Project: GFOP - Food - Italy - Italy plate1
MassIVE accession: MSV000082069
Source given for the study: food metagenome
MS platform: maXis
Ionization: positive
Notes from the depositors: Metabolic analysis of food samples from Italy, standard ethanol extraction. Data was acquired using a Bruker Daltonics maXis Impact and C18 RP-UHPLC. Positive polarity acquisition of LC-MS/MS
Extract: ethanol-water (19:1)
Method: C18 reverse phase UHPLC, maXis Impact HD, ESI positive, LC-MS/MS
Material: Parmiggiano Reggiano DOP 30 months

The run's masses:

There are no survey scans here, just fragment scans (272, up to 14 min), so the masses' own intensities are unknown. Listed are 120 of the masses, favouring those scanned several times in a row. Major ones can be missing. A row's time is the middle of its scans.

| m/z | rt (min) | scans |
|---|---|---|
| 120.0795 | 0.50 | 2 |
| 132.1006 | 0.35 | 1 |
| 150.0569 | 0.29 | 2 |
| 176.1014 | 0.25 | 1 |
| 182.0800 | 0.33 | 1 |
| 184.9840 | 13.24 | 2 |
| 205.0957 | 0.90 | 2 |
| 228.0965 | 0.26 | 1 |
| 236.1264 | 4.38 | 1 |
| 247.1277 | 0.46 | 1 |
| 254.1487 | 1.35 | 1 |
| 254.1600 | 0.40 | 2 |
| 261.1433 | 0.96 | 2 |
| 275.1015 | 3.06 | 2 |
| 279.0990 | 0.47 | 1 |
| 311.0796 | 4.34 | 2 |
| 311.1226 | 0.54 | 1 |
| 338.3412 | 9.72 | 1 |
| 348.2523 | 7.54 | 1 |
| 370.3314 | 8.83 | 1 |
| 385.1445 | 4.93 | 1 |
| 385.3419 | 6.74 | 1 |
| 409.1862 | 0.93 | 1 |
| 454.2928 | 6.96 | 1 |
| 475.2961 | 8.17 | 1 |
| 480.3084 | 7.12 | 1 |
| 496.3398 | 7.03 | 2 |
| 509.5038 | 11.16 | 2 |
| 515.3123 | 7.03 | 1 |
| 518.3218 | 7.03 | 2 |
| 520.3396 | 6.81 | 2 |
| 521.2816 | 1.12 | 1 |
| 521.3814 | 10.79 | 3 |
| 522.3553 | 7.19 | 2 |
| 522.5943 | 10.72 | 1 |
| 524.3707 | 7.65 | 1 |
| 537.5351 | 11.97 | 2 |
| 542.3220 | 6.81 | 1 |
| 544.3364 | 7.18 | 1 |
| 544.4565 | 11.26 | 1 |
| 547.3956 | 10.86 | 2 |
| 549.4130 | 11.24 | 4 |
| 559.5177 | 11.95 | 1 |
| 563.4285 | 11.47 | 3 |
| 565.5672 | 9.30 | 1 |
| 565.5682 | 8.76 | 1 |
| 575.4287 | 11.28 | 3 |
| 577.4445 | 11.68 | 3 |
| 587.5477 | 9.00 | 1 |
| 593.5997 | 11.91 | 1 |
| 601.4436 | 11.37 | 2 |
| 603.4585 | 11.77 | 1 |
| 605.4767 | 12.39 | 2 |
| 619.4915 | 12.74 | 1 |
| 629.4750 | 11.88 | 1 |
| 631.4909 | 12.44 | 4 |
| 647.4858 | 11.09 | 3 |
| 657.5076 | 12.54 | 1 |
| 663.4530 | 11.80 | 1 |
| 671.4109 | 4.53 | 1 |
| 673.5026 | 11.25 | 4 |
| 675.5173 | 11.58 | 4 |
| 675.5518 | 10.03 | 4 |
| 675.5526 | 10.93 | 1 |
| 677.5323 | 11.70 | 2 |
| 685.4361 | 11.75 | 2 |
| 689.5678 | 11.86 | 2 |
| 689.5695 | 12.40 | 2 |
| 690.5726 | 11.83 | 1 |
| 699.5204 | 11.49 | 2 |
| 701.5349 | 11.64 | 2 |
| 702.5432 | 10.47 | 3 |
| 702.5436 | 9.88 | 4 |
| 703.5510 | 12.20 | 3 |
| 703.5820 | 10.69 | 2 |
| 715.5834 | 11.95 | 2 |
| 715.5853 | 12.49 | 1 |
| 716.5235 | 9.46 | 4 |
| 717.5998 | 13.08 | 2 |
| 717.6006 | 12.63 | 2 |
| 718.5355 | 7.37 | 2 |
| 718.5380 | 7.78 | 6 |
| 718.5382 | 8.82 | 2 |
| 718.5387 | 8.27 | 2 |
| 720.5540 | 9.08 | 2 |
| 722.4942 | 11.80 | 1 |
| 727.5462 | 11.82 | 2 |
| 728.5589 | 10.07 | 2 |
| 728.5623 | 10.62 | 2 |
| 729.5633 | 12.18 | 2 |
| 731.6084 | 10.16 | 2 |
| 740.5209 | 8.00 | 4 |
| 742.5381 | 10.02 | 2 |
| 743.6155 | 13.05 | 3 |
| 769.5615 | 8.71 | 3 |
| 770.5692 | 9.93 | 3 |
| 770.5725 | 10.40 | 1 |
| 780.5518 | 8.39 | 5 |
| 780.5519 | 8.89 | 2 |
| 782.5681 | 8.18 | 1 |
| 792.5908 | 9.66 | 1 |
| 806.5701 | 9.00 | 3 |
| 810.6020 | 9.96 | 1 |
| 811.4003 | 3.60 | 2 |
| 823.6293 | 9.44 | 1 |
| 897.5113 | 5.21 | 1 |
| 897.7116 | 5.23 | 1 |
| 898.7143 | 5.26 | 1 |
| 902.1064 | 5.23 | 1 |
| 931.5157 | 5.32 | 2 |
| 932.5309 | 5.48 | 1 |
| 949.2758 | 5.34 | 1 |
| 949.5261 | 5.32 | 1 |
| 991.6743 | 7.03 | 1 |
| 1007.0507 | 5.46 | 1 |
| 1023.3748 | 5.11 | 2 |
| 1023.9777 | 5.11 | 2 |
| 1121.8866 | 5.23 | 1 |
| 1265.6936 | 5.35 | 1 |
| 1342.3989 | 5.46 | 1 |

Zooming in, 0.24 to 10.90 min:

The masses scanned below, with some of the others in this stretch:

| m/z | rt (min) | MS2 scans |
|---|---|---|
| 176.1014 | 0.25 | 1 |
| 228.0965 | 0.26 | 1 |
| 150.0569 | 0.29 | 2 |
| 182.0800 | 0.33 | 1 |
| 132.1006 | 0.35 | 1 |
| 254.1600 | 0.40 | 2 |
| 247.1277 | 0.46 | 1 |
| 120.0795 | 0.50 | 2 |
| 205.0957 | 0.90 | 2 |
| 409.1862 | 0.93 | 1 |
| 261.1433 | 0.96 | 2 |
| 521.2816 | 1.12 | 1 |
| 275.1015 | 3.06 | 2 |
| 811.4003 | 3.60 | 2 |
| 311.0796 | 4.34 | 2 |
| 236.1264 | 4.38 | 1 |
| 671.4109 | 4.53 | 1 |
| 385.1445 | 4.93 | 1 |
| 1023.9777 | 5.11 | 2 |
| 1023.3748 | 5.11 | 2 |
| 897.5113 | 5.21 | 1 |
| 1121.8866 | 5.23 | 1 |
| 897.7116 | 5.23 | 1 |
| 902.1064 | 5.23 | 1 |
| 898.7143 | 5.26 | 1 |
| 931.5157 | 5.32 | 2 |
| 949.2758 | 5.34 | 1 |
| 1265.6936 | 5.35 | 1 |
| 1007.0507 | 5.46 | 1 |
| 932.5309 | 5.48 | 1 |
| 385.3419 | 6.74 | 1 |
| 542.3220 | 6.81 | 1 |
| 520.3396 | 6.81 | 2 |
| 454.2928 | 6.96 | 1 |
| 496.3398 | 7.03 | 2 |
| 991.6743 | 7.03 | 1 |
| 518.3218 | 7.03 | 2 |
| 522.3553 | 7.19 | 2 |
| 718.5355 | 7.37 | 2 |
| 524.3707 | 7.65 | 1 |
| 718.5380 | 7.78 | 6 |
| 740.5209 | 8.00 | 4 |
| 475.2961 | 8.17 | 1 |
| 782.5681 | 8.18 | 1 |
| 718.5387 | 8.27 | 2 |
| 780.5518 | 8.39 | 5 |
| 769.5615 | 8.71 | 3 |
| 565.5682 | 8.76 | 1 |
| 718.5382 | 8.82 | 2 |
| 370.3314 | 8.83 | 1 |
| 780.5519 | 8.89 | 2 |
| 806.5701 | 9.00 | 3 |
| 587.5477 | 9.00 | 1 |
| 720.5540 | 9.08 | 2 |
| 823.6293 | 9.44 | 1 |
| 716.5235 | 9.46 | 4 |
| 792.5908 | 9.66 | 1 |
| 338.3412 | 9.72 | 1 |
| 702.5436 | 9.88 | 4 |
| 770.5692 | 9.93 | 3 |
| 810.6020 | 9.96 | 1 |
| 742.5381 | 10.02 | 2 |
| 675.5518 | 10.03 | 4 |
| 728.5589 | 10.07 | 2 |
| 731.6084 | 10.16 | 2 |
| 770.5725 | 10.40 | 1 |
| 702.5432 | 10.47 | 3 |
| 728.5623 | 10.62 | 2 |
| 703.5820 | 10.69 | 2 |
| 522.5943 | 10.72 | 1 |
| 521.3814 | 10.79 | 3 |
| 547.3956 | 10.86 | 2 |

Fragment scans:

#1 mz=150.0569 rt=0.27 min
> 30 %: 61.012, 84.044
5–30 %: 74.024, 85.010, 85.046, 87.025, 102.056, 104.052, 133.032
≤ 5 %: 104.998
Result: Composition C5H12NO2S+; not identified further. This scan alone may not settle the call. Estimated probability 0.95.
Peak assignments: m/z 61.012 C2H5S+ loss of C3H7NO2 | m/z 74.024 C2H4NO2+ loss of C3H8S | m/z 84.044 C4H6NO+ | m/z 85.010 C4H5S+ | m/z 87.025 C4H7S+ loss of CH5NO2 | m/z 102.056 C4H8NO2+ loss of CH4S | m/z 104.052 C4H10NS+ loss of CH2O2 | m/z 104.998 C3H5O2S+ loss of C2H7N | m/z 133.032 C5H9O2S+ loss of NH3

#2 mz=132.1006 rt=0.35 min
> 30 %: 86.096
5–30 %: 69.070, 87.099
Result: Tentatively Leucine, CC(C)CC(N)C(=O)O or a related isomer (C6H13NO2, [M+H]+). Estimated probability 0.61.
Peak assignments: m/z 69.070 C5H9+ loss of CH5NO2 | m/z 86.096 C5H12N+ loss of CH2O2

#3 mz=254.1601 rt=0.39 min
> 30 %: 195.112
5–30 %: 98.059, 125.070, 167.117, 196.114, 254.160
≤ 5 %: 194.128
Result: Tentatively Verpacamide A, NC(N)=NCCCC1NC(=O)C2CCCN2C1=O or a related isomer (C11H19N5O2, [M+H]+). Estimated probability 0.68.
Peak assignments: m/z 98.059 C5H8NO+ | m/z 125.070 C6H9N2O+ | m/z 167.117 C9H15N2O+ loss of C2H5N3O | m/z 194.128 C10H16N3O+ loss of CH4N2O | m/z 195.112 C10H15N2O2+ loss of CH5N3 | m/z 254.160 C11H20N5O2+ precursor

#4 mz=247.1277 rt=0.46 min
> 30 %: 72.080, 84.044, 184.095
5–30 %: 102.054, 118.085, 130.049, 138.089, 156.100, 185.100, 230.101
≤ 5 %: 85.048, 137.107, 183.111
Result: Tentatively gamma-glutamylvaline, CC(C)C(NC(=O)CCC(N)C(=O)O)C(=O)O (C10H18N2O5, [M+H]+). Estimated probability 0.56.
Possible structures for C10H18N2O5 [M+H]+ (probability): gamma-glutamylvaline, CC(C)C(NC(=O)CCC(N)C(=O)O)C(=O)O (56%) | 2-amino-5-[[(1S)-1-carboxybutyl]amino]-5-oxopentanoic acid, CCCC(NC(=O)CCC(N)C(=O)O)C(=O)O (4%) | H-glu-val-oh, CC(C)C(NC(=O)C(N)CCC(=O)O)C(=O)O (3%) | none of these (37%)
Peak assignments: m/z 72.080 C4H10N+ | m/z 84.044 C4H6NO+ | m/z 102.054 C4H8NO2+ | m/z 118.085 C5H12NO2+ | m/z 130.049 C5H8NO3+ | m/z 137.107 C8H13N2+ | m/z 138.089 C8H12NO+ | m/z 156.100 C8H14NO2+ loss of C2H5NO3 | m/z 184.095 C9H14NO3+ loss of CH5NO2 | m/z 230.101 C10H16NO5+ loss of NH3

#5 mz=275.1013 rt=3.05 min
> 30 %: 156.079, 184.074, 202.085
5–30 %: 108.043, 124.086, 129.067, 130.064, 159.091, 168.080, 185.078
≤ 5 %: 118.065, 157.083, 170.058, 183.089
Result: Tentative formulas, best first: C14H15N2O4+, score 0.67. The first would be C14H14N2O4 as [M+H]+. If C14H15N2O4+: assigned ions: 202.085 C12H12NO2+, 183.089 C12H11N2+, 170.058 C11H8NO+, 168.080 C12H10N+, 159.091 C10H11N2+, 156.079 C11H10N+, 130.064 C9H8N+, 118.065 C8H8N+, 108.043 C6H6NO+.

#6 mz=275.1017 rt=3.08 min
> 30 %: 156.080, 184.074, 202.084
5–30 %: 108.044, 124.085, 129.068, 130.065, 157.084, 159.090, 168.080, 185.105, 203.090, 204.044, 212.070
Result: Tentative formulas, best first: C14H15N2O4+, score 0.70. The first would be C14H14N2O4 as [M+H]+. If C14H15N2O4+: assigned ions: 212.070 C13H10NO2+, 202.084 C12H12NO2+, 185.105 C12H13N2+, 168.080 C12H10N+, 159.090 C10H11N2+, 156.080 C11H10N+, 130.065 C9H8N+, 129.068 C10H9+, 108.044 C6H6NO+.

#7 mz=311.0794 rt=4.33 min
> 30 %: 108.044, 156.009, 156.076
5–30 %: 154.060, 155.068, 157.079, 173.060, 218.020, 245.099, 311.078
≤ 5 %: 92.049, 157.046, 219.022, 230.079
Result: Likely Sulfadimethoxine, COc1cc(NS(=O)(=O)c2ccc(N)cc2)nc(OC)n1 (C12H14N4O4S, [M+H]+). Estimated probability 0.79.
Possible structures for C12H14N4O4S [M+H]+ (probability): Sulfadimethoxine, COc1cc(NS(=O)(=O)c2ccc(N)cc2)nc(OC)n1 (79%) | sulphamoprine, COc1cc(OC)nc(NS(=O)(=O)c2ccc(N)cc2)n1 (9%) | Sulfadoxine, COc1ncnc(NS(=O)(=O)c2ccc(N)cc2)c1OC (5%) | none of these (7%)
Peak assignments: m/z 108.044 C6H6NO+ | m/z 154.060 C6H8N3O2+ (*Nc1cc(OC)nc(OC)n1) | m/z 156.009 C6H6NO2S+ (*S(=O)(=O)c1ccc(N)cc1) | m/z 156.076 C6H10N3O2+ (*Nc1cc(OC)nc(OC)n1) | m/z 245.099 C12H13N4O2+ loss of H2O2S | m/z 311.078 C12H15N4O4S+ precursor

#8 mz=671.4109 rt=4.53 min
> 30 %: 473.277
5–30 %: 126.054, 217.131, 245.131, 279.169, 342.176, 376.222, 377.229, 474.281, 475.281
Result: Tentatively CC(C)CC(NC(=O)C(Cc1ccccc1)NC(=O)C1CCCN1C(=O)C1CCCN1C(=O)C(NC(=O)C(N)C(C)C)C(C)C)C(=O)O or a related isomer (C35H54N6O7, [M+H]+). Estimated probability 0.58. Class: Polypeptides.
Peak assignments: m/z 126.054 C6H8NO2+ | m/z 217.131 C13H17N2O+ | m/z 279.169 C15H23N2O3+ | m/z 473.277 C25H37N4O5+

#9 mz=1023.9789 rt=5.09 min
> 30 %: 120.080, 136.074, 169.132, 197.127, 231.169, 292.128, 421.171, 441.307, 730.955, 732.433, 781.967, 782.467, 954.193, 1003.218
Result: No annotation.

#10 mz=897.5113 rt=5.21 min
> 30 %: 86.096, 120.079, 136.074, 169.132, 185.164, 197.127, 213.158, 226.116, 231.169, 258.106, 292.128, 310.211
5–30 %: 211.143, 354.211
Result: Fragments with one fitting formula: 86.096 C5H12N+. Possible markers: 86.096 (leucine or isoleucine immonium).

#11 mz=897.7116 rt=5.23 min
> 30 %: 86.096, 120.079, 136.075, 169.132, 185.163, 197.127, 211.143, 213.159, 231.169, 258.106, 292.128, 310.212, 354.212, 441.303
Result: Fragments with one fitting formula: 86.096 C5H12N+. Possible markers: 86.096 (leucine or isoleucine immonium).

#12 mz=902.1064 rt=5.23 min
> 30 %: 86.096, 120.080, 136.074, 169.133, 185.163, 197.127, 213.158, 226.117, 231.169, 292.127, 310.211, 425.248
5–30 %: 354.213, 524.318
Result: Fragments with one fitting formula: 86.096 C5H12N+. Possible markers: 86.096 (leucine or isoleucine immonium).

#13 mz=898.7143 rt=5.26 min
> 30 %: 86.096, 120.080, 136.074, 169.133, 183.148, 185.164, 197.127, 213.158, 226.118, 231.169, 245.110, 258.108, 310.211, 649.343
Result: Fragments with one fitting formula: 86.096 C5H12N+. Possible markers: 86.096 (leucine or isoleucine immonium).

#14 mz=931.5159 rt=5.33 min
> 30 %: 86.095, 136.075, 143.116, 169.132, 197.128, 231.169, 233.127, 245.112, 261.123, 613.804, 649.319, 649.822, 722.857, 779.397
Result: Fragments with one fitting formula: 86.095 C5H12N+. Possible markers: 86.095 (leucine or isoleucine immonium).

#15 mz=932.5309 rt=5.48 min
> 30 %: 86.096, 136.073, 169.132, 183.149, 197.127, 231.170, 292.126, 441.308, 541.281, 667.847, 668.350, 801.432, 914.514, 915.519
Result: Mass differences fit H2O to 914.514. Fragments with one fitting formula: 86.096 C5H12N+. Possible markers: 86.096 (leucine or isoleucine immonium).

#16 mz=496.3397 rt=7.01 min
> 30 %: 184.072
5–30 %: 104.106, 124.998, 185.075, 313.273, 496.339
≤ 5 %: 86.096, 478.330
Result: Level 3: LPC 16:0 | C24H50NO7P | [M+H]+.
Peak assignments: m/z 104.106 C5H14NO+ | m/z 124.998 C2H6O4P+ | m/z 184.072 C5H15NO4P+ | m/z 313.273 C19H37O3+ | m/z 478.330 C24H49NO6P+ loss of H2O | m/z 496.339 C24H51NO7P+ precursor

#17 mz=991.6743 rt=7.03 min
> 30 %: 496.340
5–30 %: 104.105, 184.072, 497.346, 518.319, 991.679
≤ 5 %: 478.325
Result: Elutes with scan 16, and the two masses fit one molecule, C24H50NO7P, as [M+H]+ there and [2M+H]+ here. The ion is then C48H101N2O14P2+.
Peak assignments: m/z 104.105 C5H14NO+ | m/z 184.072 C5H15NO4P+

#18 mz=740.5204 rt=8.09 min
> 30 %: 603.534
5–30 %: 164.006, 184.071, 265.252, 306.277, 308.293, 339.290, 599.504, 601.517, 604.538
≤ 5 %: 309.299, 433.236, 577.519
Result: Tentative composition C41H75NO8P+. Estimated probability 0.89. Class: Glycerophospholipids. This scan alone may not settle the call.
Peak assignments: m/z 184.071 C5H15NO4P+ | m/z 265.252 C18H33O+ | m/z 306.277 C20H36NO+ | m/z 308.293 C20H38NO+ | m/z 599.504 C39H67O4+ | m/z 601.517 C39H69O4+ | m/z 603.534 C39H71O4+

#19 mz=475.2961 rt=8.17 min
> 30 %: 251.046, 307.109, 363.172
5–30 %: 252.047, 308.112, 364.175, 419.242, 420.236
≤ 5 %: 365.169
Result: C28H44O4P+; most likely C28H43O4P as [M+H]+. No structure assigned. Estimated probability 0.90. Class: Organic phosphoric acids and derivatives.
Peak assignments: m/z 307.109 C16H20O4P+ | m/z 363.172 C20H28O4P+

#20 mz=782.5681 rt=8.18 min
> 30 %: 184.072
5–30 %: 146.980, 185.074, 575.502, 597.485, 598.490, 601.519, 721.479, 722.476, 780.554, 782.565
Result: Tentative composition C44H81NO8P+. Estimated probability 0.70. Class: Glycerophospholipids.
Peak assignments: m/z 184.072 C5H15NO4P+ | m/z 575.502 C37H67O4+ | m/z 601.519 C39H69O4+ | m/z 782.565 C44H81NO8P+ precursor

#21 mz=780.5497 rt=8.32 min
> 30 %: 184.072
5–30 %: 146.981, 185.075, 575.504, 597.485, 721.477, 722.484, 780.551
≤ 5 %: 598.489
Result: Tentative composition C42H80NNaO8P+. Estimated probability 0.62.
Peak assignments: m/z 146.981 C2H5NaO4P+ | m/z 575.504 C37H67O4+ | m/z 721.477 C39H71NaO8P+ loss of C3H9N | m/z 780.551 C42H80NNaO8P+ precursor

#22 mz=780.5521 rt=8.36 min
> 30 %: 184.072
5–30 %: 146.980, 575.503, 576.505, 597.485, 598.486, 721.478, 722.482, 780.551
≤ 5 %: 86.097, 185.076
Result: Tentative composition C42H80NNaO8P+. Estimated probability 0.62.
Peak assignments: m/z 146.980 C2H5NaO4P+ | m/z 721.478 C39H71NaO8P+ loss of C3H9N | m/z 780.551 C42H80NNaO8P+ precursor

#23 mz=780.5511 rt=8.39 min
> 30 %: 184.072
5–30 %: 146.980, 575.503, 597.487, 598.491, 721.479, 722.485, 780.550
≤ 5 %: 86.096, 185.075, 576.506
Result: Tentative composition C42H80NNaO8P+. Estimated probability 0.62. Class: Glycerophospholipids.
Peak assignments: m/z 146.980 C2H5NaO4P+ | m/z 575.503 C37H67O4+ | m/z 721.479 C39H71NaO8P+ loss of C3H9N | m/z 780.550 C42H80NNaO8P+ precursor

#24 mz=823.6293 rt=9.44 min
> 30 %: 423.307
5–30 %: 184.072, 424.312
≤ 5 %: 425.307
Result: Tentative composition C46H88NaO10+. Estimated probability 0.81.

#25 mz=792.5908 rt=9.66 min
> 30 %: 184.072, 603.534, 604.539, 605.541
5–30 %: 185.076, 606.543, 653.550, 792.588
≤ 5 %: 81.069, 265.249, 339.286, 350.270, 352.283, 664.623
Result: C46H83NO7P+; most likely C46H82NO7P as [M+H]+. No structure assigned. Estimated probability 0.77.
Peak assignments: m/z 265.249 C18H33O+ | m/z 352.283 C21H38NO3+ | m/z 603.534 C39H71O4+ | m/z 792.588 C46H83NO7P+ precursor

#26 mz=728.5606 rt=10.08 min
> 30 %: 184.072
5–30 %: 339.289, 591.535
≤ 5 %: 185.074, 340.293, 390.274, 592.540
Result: Composition C41H79NO7P+; not identified further. This scan alone may not settle the call. Estimated probability 0.96.
Peak assignments: m/z 184.072 C5H15NO4P+ | m/z 591.535 C38H71O4+

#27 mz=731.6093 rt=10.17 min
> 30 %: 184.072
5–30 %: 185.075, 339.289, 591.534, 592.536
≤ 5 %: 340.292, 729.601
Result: [M+H]+ of SM 36:1;O2, C41H83N2O6P (rule-based lipid annotation).

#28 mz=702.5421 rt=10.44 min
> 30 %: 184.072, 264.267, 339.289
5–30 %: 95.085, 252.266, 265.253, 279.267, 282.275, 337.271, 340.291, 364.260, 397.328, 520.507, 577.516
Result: Tentative composition C39H77NO7P+. Estimated probability 0.79. Class: Glycerophospholipids.
Peak assignments: m/z 95.085 C7H11+ | m/z 184.072 C5H15NO4P+ | m/z 252.266 C17H34N+ | m/z 264.267 C18H34N+ | m/z 265.253 C18H33O+ | m/z 279.267 C19H35O+ | m/z 282.275 C18H36NO+ | m/z 337.271 C21H37O3+ | m/z 339.289 C21H39O3+ | m/z 397.328 C24H45O4+ | m/z 520.507 C34H66NO2+ | m/z 577.516 C37H69O4+

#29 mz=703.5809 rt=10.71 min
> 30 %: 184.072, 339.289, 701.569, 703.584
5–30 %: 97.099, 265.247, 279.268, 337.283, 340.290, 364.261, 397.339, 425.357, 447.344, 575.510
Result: Fragments with one fitting formula: 97.099 C7H13+.

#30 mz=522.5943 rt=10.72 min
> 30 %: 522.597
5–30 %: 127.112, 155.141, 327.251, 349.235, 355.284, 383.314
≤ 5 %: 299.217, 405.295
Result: Tentative composition C36H76N+. This scan alone may not settle the call.

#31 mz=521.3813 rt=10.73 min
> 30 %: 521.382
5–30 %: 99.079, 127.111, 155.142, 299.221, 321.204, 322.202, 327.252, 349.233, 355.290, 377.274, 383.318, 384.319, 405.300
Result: Composition C29H54NaO6+; not identified further. Estimated probability 1.00. Class: Glycerolipids.
Peak assignments: m/z 99.079 C6H11O+ | m/z 127.111 C8H15O+ | m/z 155.142 C10H19O+ | m/z 299.221 C17H31O4+ | m/z 321.204 C17H30NaO4+ | m/z 349.233 C19H34NaO4+ | m/z 521.382 C29H54NaO6+ precursor

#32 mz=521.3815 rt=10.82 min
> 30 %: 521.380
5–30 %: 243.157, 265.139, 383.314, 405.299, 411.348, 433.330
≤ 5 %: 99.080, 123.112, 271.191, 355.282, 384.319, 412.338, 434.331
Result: Tentative composition C29H54NaO6+.
Peak assignments: m/z 99.080 C6H11O+ | m/z 271.191 C15H27O4+ | m/z 411.348 C25H47O4+ | m/z 521.380 C29H54NaO6+ precursor

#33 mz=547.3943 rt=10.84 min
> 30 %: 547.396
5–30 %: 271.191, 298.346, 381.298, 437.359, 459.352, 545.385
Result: Composition C31H56NaO6+; not identified further. This scan alone may not settle the call.

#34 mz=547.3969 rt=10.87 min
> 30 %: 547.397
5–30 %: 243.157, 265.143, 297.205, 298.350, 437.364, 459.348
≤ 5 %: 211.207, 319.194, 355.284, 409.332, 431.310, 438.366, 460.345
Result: Tentative composition C31H56NaO6+.
Peak assignments: m/z 265.143 C15H21O4+ | m/z 297.205 C17H29O4+ | m/z 355.284 C21H39O4+ | m/z 409.332 C25H45O4+ | m/z 431.310 C25H44NaO4+ | m/z 437.364 C27H49O4+ | m/z 459.348 C29H47O4+ | m/z 547.397 C31H56NaO6+ precursor

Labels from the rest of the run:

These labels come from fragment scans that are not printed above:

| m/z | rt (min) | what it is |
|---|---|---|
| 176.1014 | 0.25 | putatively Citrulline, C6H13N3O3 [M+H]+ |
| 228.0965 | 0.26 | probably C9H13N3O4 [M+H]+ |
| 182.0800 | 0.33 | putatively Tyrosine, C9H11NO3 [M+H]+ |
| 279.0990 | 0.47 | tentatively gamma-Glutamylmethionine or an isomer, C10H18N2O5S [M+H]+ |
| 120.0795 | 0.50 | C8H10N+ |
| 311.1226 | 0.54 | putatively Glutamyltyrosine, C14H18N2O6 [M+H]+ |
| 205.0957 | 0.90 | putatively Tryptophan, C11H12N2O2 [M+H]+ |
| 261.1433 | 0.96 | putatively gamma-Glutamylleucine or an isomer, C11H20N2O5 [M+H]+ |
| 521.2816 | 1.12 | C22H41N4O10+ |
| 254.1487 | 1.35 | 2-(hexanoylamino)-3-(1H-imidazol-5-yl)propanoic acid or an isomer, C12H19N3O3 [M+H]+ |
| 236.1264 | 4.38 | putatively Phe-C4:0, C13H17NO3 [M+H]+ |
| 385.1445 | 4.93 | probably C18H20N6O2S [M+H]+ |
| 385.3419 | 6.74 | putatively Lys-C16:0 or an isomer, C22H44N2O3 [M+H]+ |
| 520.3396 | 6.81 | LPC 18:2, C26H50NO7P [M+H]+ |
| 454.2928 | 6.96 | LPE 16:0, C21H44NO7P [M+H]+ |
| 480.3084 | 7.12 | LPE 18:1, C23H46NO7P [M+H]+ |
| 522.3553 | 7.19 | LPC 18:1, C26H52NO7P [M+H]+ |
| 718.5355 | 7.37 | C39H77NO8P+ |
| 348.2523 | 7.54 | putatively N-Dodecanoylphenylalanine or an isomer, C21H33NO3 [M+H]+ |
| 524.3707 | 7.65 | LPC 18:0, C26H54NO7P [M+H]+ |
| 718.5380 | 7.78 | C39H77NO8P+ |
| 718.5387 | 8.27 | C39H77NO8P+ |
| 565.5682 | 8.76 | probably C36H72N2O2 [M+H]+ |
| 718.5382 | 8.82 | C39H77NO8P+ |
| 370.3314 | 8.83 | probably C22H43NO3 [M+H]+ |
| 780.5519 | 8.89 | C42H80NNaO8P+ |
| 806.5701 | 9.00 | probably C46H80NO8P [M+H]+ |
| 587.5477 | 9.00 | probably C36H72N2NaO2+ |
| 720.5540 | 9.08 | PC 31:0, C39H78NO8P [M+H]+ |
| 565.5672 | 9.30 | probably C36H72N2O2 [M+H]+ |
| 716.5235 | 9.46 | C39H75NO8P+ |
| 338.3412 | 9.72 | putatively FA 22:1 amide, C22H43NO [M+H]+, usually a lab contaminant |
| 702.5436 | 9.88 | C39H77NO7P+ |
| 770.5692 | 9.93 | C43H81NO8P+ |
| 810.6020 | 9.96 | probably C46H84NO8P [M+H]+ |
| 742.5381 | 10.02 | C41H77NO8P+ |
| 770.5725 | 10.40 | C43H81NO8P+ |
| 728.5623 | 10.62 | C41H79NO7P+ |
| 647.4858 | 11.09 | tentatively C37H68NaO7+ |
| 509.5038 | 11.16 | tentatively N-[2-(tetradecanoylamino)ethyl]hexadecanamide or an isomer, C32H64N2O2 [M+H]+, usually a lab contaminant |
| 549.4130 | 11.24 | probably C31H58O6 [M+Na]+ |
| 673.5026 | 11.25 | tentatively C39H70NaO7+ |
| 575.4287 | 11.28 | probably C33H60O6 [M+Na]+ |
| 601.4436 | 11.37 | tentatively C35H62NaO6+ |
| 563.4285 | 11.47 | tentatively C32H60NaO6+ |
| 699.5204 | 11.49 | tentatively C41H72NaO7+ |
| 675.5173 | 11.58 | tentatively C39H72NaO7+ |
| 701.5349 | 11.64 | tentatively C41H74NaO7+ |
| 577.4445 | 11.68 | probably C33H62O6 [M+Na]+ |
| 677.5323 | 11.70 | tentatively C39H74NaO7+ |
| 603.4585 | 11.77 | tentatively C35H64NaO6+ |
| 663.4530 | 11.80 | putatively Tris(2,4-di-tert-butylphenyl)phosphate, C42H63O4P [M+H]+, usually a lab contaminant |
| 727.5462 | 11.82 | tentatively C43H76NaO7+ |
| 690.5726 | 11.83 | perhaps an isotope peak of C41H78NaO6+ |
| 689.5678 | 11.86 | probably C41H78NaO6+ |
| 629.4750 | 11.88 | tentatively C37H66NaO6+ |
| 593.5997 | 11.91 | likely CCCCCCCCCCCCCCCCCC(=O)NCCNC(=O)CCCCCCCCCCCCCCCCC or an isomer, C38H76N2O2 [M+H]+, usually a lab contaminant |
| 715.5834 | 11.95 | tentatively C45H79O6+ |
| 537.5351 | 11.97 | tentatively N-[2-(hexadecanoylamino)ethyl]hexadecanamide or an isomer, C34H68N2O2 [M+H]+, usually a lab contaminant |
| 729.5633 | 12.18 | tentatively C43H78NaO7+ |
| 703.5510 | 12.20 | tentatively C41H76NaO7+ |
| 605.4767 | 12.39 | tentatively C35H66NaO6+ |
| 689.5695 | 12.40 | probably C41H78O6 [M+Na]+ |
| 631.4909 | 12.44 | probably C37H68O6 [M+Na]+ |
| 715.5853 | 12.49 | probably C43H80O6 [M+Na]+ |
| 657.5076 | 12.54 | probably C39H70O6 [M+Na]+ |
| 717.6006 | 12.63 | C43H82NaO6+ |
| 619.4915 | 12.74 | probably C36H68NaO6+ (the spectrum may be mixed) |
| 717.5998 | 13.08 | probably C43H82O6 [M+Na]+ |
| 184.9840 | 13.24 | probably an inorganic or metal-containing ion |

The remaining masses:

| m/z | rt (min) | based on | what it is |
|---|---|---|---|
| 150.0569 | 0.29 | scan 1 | probably C5H12NO2S+ |
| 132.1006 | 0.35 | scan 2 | tentatively Leucine or an isomer, C6H13NO2 [M+H]+ |
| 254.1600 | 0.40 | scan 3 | tentatively Verpacamide A or an isomer, C11H19N5O2 [M+H]+ |
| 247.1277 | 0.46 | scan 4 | tentatively gamma-glutamylvaline, C10H18N2O5 [M+H]+ |
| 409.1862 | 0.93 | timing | probably [2M+H]+ of the molecule that gives 205.0957 (putatively Tryptophan) |
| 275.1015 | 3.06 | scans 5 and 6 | unknown |
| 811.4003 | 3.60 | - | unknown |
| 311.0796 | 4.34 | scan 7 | likely Sulfadimethoxine, C12H14N4O4S [M+H]+, often an added standard |
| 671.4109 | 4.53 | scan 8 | tentatively CC(C)CC(NC(=O)C(Cc1ccccc1)NC(=O)C1CCCN1C(=O)C1CCCN1C(=O)C(NC(=O)C(N)C(C)C)C(C)C)C(=O)O or an isomer, C35H54N6O7 [M+H]+ |
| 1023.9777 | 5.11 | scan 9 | unknown |
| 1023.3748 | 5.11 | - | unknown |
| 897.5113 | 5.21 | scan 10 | unknown |
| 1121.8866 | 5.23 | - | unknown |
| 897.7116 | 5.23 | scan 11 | unknown |
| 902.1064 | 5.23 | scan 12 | unknown |
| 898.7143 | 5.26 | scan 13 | unknown |
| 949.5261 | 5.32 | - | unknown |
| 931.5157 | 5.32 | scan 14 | unknown |
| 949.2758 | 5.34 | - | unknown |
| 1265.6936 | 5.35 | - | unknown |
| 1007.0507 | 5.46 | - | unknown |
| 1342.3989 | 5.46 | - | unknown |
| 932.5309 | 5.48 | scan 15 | unknown |
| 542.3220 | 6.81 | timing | probably [M+Na]+ of the molecule that gives 520.3396 (LPC 18:2) |
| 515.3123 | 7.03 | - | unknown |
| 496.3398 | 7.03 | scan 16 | LPC 16:0, C24H50NO7P [M+H]+ |
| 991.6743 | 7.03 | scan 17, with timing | probably [2M+H]+ of the molecule that gives 496.3398 (LPC 16:0) |
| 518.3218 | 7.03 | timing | probably [M+Na]+ of the molecule that gives 496.3398 (LPC 16:0) |
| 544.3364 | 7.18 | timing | probably [M+Na]+ of the molecule that gives 522.3553 (LPC 18:1) |
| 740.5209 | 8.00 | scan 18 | tentatively C41H75NO8P+ |
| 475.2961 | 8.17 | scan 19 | probably C28H43O4P [M+H]+ |
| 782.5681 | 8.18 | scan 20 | tentatively C44H81NO8P+ |
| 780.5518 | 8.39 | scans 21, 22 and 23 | tentatively C42H80NNaO8P+ |
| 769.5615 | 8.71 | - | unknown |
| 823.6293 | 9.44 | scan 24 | tentatively C46H88NaO10+ |
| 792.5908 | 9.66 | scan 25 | probably C46H82NO7P [M+H]+ |
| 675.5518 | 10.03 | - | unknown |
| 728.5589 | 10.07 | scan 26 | probably C41H79NO7P+ |
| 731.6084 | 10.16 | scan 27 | SM 36:1;O2, C41H83N2O6P [M+H]+ |
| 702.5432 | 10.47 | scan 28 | tentatively C39H77NO7P+ |
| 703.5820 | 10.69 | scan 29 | unknown |
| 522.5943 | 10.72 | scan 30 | tentatively C36H76N+ |
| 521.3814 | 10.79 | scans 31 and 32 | C29H54NaO6+ |
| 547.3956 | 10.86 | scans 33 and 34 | probably C31H56NaO6+ |
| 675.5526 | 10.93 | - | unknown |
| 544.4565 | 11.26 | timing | probably [M+NH4]+ of the molecule that gives 549.4130 (C31H58O6) |
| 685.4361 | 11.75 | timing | probably [M+Na]+ of the molecule that gives 663.4530 (putatively Tris(2,4-di-tert-butylphenyl)phosphate), usually a lab contaminant |
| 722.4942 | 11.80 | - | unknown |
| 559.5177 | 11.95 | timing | probably [M+Na]+ of the molecule that gives 537.5351 (tentatively N-[2-(hexadecanoylamino)ethyl]hexadecanamide or an isomer), usually a lab contaminant |
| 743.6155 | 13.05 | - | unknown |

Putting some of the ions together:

- At 0.90 min, 2 masses probably come from one molecule, putatively Tryptophan (C11H12N2O2): 205.0957 [M+H]+ and 409.1862 [2M+H]+.
- At 6.81 min, 2 masses probably come from one molecule, LPC 18:2 (C26H50NO7P): 520.3396 [M+H]+ and 542.3220 [M+Na]+.
- At 7.03 min, 3 masses probably come from one molecule, LPC 16:0 (C24H50NO7P): 496.3398 [M+H]+, 518.3218 [M+Na]+ and 991.6743 [2M+H]+.
- At 7.19 min, 2 masses probably come from one molecule, LPC 18:1 (C26H52NO7P): 522.3553 [M+H]+ and 544.3364 [M+Na]+.
- At 11.24 min, 2 masses probably come from one molecule, C31H58O6: 549.4130 [M+Na]+ and 544.4565 [M+NH4]+.
- At 11.80 min, 2 masses probably come from one molecule, putatively Tris(2,4-di-tert-butylphenyl)phosphate (C42H63O4P), usually a lab contaminant: 663.4530 [M+H]+ and 685.4361 [M+Na]+.
- At 11.97 min, 2 masses probably come from one molecule, tentatively N-[2-(hexadecanoylamino)ethyl]hexadecanamide or an isomer (C34H68N2O2), usually a lab contaminant: 537.5351 [M+H]+ and 559.5177 [M+Na]+.